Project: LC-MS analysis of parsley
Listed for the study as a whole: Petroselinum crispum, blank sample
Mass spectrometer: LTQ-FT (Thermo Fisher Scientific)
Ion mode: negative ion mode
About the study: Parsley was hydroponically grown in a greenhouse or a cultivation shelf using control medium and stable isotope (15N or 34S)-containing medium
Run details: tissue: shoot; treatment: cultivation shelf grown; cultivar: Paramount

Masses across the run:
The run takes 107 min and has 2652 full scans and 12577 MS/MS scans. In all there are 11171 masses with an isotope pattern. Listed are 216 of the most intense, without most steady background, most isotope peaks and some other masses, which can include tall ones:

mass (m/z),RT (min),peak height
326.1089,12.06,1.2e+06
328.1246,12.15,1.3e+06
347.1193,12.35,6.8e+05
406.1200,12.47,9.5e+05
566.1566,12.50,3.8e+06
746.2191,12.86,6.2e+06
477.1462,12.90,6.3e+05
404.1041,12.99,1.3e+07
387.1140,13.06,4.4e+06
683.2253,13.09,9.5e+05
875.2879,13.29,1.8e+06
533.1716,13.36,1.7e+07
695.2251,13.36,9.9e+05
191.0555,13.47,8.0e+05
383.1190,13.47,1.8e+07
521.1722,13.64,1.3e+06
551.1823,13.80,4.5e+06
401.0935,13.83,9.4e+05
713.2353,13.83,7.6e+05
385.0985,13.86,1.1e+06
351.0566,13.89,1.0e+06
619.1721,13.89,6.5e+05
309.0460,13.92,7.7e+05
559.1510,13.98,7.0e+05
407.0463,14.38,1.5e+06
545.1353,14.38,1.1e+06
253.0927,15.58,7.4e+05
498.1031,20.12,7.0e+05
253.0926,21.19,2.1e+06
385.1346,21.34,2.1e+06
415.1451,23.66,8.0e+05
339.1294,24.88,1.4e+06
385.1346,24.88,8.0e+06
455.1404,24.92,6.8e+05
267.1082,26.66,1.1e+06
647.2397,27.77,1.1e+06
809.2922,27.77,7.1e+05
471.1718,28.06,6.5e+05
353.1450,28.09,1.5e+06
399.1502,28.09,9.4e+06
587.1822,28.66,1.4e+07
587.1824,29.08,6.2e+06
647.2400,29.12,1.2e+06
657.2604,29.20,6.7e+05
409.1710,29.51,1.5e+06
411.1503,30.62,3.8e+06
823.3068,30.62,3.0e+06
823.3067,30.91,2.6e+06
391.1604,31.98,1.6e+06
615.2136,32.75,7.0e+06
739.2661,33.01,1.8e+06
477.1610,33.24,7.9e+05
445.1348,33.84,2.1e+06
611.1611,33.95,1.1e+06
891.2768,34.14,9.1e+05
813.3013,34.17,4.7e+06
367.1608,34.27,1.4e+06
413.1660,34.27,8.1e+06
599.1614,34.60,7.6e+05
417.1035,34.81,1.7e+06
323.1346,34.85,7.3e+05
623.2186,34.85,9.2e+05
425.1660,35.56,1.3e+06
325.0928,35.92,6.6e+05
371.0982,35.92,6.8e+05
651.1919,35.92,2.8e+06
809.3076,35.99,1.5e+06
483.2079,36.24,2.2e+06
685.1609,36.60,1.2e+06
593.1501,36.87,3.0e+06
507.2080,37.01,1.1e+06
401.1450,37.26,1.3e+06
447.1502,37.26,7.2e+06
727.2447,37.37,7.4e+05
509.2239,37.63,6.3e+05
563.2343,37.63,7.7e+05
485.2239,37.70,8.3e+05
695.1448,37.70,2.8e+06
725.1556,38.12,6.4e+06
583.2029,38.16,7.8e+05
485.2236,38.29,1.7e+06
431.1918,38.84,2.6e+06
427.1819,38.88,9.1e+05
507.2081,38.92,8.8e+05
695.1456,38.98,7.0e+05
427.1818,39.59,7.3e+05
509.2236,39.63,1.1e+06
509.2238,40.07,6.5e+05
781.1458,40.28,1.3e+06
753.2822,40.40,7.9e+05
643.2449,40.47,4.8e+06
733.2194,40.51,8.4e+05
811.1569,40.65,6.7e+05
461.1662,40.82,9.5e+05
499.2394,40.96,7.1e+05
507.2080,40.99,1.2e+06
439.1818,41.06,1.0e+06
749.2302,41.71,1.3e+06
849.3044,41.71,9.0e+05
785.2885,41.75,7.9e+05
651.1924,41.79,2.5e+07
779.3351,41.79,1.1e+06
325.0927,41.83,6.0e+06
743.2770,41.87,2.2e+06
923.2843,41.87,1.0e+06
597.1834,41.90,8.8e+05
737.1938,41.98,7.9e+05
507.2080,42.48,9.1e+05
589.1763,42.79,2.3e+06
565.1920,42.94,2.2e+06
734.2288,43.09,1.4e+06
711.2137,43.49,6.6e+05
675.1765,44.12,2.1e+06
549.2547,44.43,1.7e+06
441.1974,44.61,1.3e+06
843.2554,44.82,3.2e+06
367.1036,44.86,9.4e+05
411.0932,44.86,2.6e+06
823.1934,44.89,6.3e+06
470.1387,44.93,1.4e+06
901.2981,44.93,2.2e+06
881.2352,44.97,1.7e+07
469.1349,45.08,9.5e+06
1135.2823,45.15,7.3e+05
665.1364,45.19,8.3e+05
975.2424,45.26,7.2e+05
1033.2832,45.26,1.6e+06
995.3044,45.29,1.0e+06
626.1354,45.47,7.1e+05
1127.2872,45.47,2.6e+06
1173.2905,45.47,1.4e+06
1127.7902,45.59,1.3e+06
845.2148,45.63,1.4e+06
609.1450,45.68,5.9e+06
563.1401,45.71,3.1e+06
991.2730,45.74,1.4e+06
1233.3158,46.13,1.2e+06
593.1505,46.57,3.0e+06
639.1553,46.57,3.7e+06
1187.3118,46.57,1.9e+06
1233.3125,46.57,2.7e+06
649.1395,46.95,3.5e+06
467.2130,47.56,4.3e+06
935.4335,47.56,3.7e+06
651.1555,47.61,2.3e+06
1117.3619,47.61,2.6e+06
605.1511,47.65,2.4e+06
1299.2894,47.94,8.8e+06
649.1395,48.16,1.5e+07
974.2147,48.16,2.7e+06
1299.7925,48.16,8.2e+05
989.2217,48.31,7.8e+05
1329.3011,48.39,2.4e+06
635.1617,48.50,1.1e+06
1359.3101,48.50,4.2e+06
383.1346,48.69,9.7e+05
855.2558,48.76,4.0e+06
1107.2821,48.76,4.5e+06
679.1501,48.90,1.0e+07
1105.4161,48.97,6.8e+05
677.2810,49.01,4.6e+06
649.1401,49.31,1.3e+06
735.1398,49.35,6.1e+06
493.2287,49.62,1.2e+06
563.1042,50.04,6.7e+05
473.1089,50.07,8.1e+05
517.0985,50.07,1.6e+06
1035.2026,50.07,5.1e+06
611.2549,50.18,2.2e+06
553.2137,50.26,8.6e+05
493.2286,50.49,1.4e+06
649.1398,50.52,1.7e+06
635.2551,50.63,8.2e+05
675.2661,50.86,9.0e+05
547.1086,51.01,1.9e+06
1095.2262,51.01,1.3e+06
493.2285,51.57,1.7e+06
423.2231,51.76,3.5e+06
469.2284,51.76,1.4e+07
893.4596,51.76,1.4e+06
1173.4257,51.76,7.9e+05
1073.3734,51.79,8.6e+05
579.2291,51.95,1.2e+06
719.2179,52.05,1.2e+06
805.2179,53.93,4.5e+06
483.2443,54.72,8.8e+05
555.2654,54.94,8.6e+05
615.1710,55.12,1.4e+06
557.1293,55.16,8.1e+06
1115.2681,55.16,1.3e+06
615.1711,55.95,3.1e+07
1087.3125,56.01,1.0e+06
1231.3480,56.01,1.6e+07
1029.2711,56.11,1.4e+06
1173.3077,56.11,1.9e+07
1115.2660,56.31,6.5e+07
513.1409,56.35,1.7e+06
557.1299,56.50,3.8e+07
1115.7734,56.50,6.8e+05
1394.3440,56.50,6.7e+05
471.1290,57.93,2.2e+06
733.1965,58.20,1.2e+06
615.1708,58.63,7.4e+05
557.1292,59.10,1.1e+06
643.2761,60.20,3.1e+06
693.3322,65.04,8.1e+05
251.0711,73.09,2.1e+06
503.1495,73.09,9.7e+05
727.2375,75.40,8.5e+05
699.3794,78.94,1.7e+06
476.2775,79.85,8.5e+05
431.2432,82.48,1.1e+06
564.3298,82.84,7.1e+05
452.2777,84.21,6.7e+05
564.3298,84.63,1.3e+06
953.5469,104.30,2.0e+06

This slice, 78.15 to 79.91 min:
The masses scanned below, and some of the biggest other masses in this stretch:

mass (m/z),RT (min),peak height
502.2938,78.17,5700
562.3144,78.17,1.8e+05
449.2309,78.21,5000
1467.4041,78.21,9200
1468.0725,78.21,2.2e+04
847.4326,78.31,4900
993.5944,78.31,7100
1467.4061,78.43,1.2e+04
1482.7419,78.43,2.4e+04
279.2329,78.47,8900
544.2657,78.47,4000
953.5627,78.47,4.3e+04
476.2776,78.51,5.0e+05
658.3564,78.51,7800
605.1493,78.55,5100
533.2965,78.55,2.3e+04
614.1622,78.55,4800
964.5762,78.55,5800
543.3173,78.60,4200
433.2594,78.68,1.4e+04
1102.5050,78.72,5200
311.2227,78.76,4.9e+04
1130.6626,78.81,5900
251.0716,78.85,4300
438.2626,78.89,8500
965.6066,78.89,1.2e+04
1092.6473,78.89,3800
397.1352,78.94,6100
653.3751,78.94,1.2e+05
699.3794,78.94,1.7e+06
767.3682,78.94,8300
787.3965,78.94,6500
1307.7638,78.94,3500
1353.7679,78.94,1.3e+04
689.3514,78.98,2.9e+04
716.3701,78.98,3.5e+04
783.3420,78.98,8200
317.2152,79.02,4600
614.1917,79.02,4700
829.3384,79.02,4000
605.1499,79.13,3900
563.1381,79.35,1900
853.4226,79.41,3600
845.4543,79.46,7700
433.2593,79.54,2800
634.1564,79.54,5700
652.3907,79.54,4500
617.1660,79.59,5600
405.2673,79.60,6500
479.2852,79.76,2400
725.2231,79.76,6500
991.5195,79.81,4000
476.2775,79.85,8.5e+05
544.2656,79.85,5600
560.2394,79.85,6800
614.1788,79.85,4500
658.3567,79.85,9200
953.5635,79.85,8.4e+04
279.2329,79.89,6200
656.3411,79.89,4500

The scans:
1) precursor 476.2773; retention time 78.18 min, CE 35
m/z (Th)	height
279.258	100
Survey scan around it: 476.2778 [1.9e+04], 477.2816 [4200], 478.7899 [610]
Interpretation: A weak lead: LPE 18:2, C23H44NO7P, [M-H]-. A better scan would help confirm this.

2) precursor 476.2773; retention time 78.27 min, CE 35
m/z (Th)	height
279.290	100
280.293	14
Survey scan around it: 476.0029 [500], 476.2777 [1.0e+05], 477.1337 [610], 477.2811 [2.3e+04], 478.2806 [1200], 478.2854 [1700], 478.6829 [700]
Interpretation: The ion is C23H43NO7P-. A better scan would help confirm this.

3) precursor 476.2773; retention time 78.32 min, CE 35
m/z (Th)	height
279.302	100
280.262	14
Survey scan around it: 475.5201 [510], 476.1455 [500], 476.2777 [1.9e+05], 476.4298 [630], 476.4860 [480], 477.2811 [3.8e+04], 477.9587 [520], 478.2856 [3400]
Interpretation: The ion is C23H43NO7P-. A better scan would help confirm this. Some main peaks are unassigned, so the spectrum may be mixed.

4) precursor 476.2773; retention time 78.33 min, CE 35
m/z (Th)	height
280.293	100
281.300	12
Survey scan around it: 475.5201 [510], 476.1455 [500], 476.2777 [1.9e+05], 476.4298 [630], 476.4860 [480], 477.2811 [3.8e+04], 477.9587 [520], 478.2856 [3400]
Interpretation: The ion is C23H43NO7P-. A better scan would help confirm this.

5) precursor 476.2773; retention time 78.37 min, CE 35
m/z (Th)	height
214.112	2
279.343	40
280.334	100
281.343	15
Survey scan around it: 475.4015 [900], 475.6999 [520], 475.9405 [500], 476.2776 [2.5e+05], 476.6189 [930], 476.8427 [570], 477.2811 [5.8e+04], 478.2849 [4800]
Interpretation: The ion is C23H43NO7P-. A better scan would help confirm this. Some main peaks are unassigned, so the spectrum may be mixed.

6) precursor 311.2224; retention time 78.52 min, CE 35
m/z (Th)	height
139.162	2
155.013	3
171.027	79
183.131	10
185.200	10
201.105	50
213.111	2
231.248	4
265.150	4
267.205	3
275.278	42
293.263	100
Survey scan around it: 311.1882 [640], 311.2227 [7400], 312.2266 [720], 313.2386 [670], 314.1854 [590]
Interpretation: Best ion formula, uncertain: C18H31O4-. Some main peaks are unassigned, so the spectrum may be mixed.

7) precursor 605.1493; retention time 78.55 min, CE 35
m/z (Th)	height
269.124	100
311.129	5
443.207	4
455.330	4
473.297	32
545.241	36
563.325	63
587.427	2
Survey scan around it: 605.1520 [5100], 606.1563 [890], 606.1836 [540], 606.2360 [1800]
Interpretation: The ion is C28H29O15-. A better scan would help confirm this. Some main peaks are unassigned, so the spectrum may be mixed.

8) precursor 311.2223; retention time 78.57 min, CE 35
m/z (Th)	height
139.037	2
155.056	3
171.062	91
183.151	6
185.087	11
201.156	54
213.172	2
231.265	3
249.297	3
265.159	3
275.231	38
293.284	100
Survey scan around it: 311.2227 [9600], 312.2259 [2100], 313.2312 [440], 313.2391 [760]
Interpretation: Best ion formula, uncertain: C18H31O4-. Some main peaks are unassigned, so the spectrum may be mixed.

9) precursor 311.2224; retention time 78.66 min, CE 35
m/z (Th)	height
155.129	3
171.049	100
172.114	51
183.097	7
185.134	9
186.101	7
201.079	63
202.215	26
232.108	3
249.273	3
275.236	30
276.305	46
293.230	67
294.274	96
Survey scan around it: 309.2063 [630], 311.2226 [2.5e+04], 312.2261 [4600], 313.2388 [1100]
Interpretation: Best ion formula, uncertain: C18H31O4-. Some main peaks are unassigned, so the spectrum may be mixed.

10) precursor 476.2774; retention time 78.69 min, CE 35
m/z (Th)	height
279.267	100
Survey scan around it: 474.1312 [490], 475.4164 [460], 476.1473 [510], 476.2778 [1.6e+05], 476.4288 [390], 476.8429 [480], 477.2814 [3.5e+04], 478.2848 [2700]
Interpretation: Best ion formula, uncertain: C23H43NO7P-. A better scan would help confirm this.

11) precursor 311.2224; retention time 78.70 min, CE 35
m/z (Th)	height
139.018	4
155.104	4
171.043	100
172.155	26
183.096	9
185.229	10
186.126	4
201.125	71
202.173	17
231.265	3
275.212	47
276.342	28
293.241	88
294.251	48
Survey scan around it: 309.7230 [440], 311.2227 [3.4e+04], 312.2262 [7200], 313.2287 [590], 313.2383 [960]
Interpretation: Best ion formula, uncertain: C18H31O4-. Some main peaks are unassigned, so the spectrum may be mixed.

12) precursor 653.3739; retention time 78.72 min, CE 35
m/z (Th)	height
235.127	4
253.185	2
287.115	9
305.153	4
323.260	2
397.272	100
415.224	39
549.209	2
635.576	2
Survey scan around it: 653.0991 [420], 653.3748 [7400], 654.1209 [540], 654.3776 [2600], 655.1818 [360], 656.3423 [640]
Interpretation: Formula only (level 4): C35H60O7P2, [M-H]-.

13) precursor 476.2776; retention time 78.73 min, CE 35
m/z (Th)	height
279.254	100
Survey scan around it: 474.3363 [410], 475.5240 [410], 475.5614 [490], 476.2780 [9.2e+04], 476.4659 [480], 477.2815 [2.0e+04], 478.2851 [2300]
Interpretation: Best ion formula, uncertain: C23H43NO7P-. A better scan would help confirm this.

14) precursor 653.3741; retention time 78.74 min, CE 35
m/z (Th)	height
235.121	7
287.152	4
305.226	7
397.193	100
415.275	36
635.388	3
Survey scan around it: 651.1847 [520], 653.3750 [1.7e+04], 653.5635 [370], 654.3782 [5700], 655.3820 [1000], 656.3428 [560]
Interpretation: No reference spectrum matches. Formula candidates: C44H49N2O3- 0.14.

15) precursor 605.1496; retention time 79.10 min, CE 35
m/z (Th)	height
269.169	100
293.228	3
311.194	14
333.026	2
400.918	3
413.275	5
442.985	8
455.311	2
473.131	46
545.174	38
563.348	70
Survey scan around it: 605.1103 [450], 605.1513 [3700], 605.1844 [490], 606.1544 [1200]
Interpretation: Best ion formula, uncertain: C28H29O15-. A better scan would help confirm this. Some main peaks are unassigned, so the spectrum may be mixed.

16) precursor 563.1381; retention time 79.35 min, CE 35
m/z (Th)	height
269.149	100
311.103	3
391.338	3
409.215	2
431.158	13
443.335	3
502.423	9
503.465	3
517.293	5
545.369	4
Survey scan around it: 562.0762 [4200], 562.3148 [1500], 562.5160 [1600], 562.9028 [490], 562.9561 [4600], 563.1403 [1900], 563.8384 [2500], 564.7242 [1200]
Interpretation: Best ion formula, uncertain: C26H27O14-. A better scan would help confirm this. Some main peaks are unassigned, so the spectrum may be mixed. The spectrum may be mixed.

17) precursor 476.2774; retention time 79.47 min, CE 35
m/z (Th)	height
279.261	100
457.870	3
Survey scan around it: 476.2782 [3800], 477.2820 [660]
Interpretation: Best ion formula, uncertain: C23H43NO7P-. A better scan would help confirm this.

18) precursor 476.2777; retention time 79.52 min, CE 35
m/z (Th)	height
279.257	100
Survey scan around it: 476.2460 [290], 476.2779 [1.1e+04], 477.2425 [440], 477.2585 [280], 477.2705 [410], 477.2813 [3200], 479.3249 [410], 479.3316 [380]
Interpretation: A weak lead: LPE 18:2, C23H44NO7P, [M-H]-. A better scan would help confirm this.

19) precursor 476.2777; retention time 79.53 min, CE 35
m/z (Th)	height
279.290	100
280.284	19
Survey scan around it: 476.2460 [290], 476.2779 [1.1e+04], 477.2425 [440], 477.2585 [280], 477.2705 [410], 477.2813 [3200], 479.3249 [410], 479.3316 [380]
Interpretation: Best ion formula, uncertain: C23H43NO7P-. A better scan would help confirm this.

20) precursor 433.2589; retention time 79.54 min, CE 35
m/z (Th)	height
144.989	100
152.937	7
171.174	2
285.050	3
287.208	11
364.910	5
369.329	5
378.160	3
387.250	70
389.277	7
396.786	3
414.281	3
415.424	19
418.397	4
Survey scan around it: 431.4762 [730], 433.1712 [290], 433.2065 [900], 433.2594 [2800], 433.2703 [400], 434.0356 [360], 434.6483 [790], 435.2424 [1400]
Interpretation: Best ion formula, uncertain: C25H37O6-. Some main peaks are unassigned, so the spectrum may be mixed.

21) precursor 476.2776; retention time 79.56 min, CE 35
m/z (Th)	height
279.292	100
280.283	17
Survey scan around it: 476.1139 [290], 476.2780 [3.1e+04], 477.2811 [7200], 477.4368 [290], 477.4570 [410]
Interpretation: A weak lead: LPE 18:2, C23H44NO7P, [M-H]-. A better scan would help confirm this.

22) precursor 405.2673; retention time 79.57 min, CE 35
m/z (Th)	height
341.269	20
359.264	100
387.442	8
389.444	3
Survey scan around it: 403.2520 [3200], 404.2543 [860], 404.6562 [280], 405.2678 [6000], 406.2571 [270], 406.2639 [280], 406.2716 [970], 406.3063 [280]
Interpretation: The ion is C21H41O5S-.

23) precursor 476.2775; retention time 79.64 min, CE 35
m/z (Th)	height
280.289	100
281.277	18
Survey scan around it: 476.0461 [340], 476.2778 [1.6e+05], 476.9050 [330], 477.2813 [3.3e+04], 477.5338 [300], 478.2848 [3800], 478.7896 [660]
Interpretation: Best ion formula, uncertain: C23H43NO7P-. A better scan would help confirm this.

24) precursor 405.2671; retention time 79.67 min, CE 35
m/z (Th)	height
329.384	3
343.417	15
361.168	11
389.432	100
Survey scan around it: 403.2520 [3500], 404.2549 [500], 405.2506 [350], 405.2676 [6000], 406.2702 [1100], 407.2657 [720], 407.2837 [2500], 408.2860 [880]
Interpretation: Best ion formula, uncertain: C21H41O5S-. A better scan would help confirm this. Some main peaks are unassigned, so the spectrum may be mixed.

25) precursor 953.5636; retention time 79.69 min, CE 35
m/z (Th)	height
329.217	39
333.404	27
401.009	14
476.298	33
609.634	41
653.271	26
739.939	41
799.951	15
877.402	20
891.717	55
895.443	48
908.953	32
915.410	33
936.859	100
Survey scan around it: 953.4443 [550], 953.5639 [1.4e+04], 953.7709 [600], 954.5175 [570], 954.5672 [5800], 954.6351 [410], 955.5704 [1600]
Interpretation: Best ion formula, uncertain: C46H87N2O14P2-. This ion alone may not settle the call. Some main peaks are unassigned, so the spectrum may be mixed.

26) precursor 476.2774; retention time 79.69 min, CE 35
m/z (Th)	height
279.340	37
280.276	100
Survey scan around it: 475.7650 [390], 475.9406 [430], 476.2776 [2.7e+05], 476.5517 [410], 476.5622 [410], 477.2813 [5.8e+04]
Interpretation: A weak lead: LPE 18:2, C23H44NO7P, [M-H]-. A better scan would help confirm this.

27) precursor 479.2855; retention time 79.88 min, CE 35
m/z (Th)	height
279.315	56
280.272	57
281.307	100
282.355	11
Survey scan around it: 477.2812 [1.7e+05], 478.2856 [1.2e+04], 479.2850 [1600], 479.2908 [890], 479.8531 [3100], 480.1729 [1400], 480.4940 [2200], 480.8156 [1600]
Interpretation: Best ion formula, uncertain: C23H43O10-. Some main peaks are unassigned, so the spectrum may be mixed. The spectrum may be mixed.

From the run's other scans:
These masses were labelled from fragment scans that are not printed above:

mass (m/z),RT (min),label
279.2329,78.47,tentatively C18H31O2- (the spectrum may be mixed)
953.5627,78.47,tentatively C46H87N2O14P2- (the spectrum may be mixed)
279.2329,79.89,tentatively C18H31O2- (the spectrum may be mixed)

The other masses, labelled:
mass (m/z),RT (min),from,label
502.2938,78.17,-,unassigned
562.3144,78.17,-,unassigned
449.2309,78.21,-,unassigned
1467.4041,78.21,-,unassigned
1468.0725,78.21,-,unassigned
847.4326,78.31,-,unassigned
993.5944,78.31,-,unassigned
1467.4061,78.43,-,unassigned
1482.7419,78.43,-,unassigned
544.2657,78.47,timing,probably [M-H+HCOONa]- of the molecule that gives 476.2776 (tentatively LPE 18:2)
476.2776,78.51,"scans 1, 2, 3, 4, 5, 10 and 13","tentatively LPE 18:2, C23H44NO7P [M-H]-"
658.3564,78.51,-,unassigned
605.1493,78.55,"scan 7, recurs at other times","probably C28H29O15- (the spectrum may be mixed) (perhaps background, or a peak's tail)"
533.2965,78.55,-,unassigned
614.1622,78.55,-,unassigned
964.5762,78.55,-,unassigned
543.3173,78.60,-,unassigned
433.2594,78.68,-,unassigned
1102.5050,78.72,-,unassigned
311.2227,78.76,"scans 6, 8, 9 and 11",tentatively C18H31O4- (the spectrum may be mixed)
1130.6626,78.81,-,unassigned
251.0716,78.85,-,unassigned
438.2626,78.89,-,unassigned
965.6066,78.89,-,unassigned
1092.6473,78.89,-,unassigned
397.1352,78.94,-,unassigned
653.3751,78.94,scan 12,probably C35H60O7P2 [M-H]-
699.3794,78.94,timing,probably [M+HCOO]- of the molecule that gives 653.3751 (C35H60O7P2)
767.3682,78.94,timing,probably [M+CF3COO]- of the molecule that gives 653.3751 (C35H60O7P2)
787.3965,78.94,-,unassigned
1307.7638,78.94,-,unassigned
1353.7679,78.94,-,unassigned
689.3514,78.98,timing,probably [M+Cl]- of the molecule that gives 653.3751 (C35H60O7P2)
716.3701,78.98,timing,probably [M+NO3]- of the molecule that gives 653.3751 (C35H60O7P2)
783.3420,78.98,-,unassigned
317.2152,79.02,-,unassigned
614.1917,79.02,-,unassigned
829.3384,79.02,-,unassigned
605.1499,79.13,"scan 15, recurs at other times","tentatively C28H29O15- (the spectrum may be mixed) (perhaps background, or a peak's tail)"
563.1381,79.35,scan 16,tentatively C26H27O14- (the spectrum may be mixed)
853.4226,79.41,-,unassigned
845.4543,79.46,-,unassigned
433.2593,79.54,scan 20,tentatively C25H37O6- (the spectrum may be mixed)
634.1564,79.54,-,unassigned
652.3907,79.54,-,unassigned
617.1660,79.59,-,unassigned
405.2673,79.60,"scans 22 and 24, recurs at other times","probably C21H41O5S- (perhaps background, or a peak's tail)"
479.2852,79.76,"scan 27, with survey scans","probably an isotope peak of 476.2775, and not the ion that its scan alone suggests"
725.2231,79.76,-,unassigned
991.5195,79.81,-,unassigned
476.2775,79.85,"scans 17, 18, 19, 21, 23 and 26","tentatively LPE 18:2, C23H44NO7P [M-H]-"
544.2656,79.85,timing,probably [M-H+HCOONa]- of the molecule that gives 476.2775 (tentatively LPE 18:2)
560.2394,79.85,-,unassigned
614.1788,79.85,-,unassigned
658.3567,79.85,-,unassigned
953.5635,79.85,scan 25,tentatively C46H87N2O14P2- (the spectrum may be mixed)
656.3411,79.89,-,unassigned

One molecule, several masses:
- At 78.51 min, 2 masses probably come from one molecule, tentatively LPE 18:2 (C23H44NO7P): 476.2776 [M-H]- and 544.2657 [M-H+HCOONa]-.
- At 78.94 min, 5 masses probably come from one molecule, C35H60O7P2: 653.3751 [M-H]-, 699.3794 [M+HCOO]-, 689.3514 [M+Cl]-, 716.3701 [M+NO3]- and 767.3682 [M+CF3COO]-.
- At 79.85 min, 2 masses probably come from one molecule, tentatively LPE 18:2 (C23H44NO7P): 476.2775 [M-H]- and 544.2656 [M-H+HCOONa]-.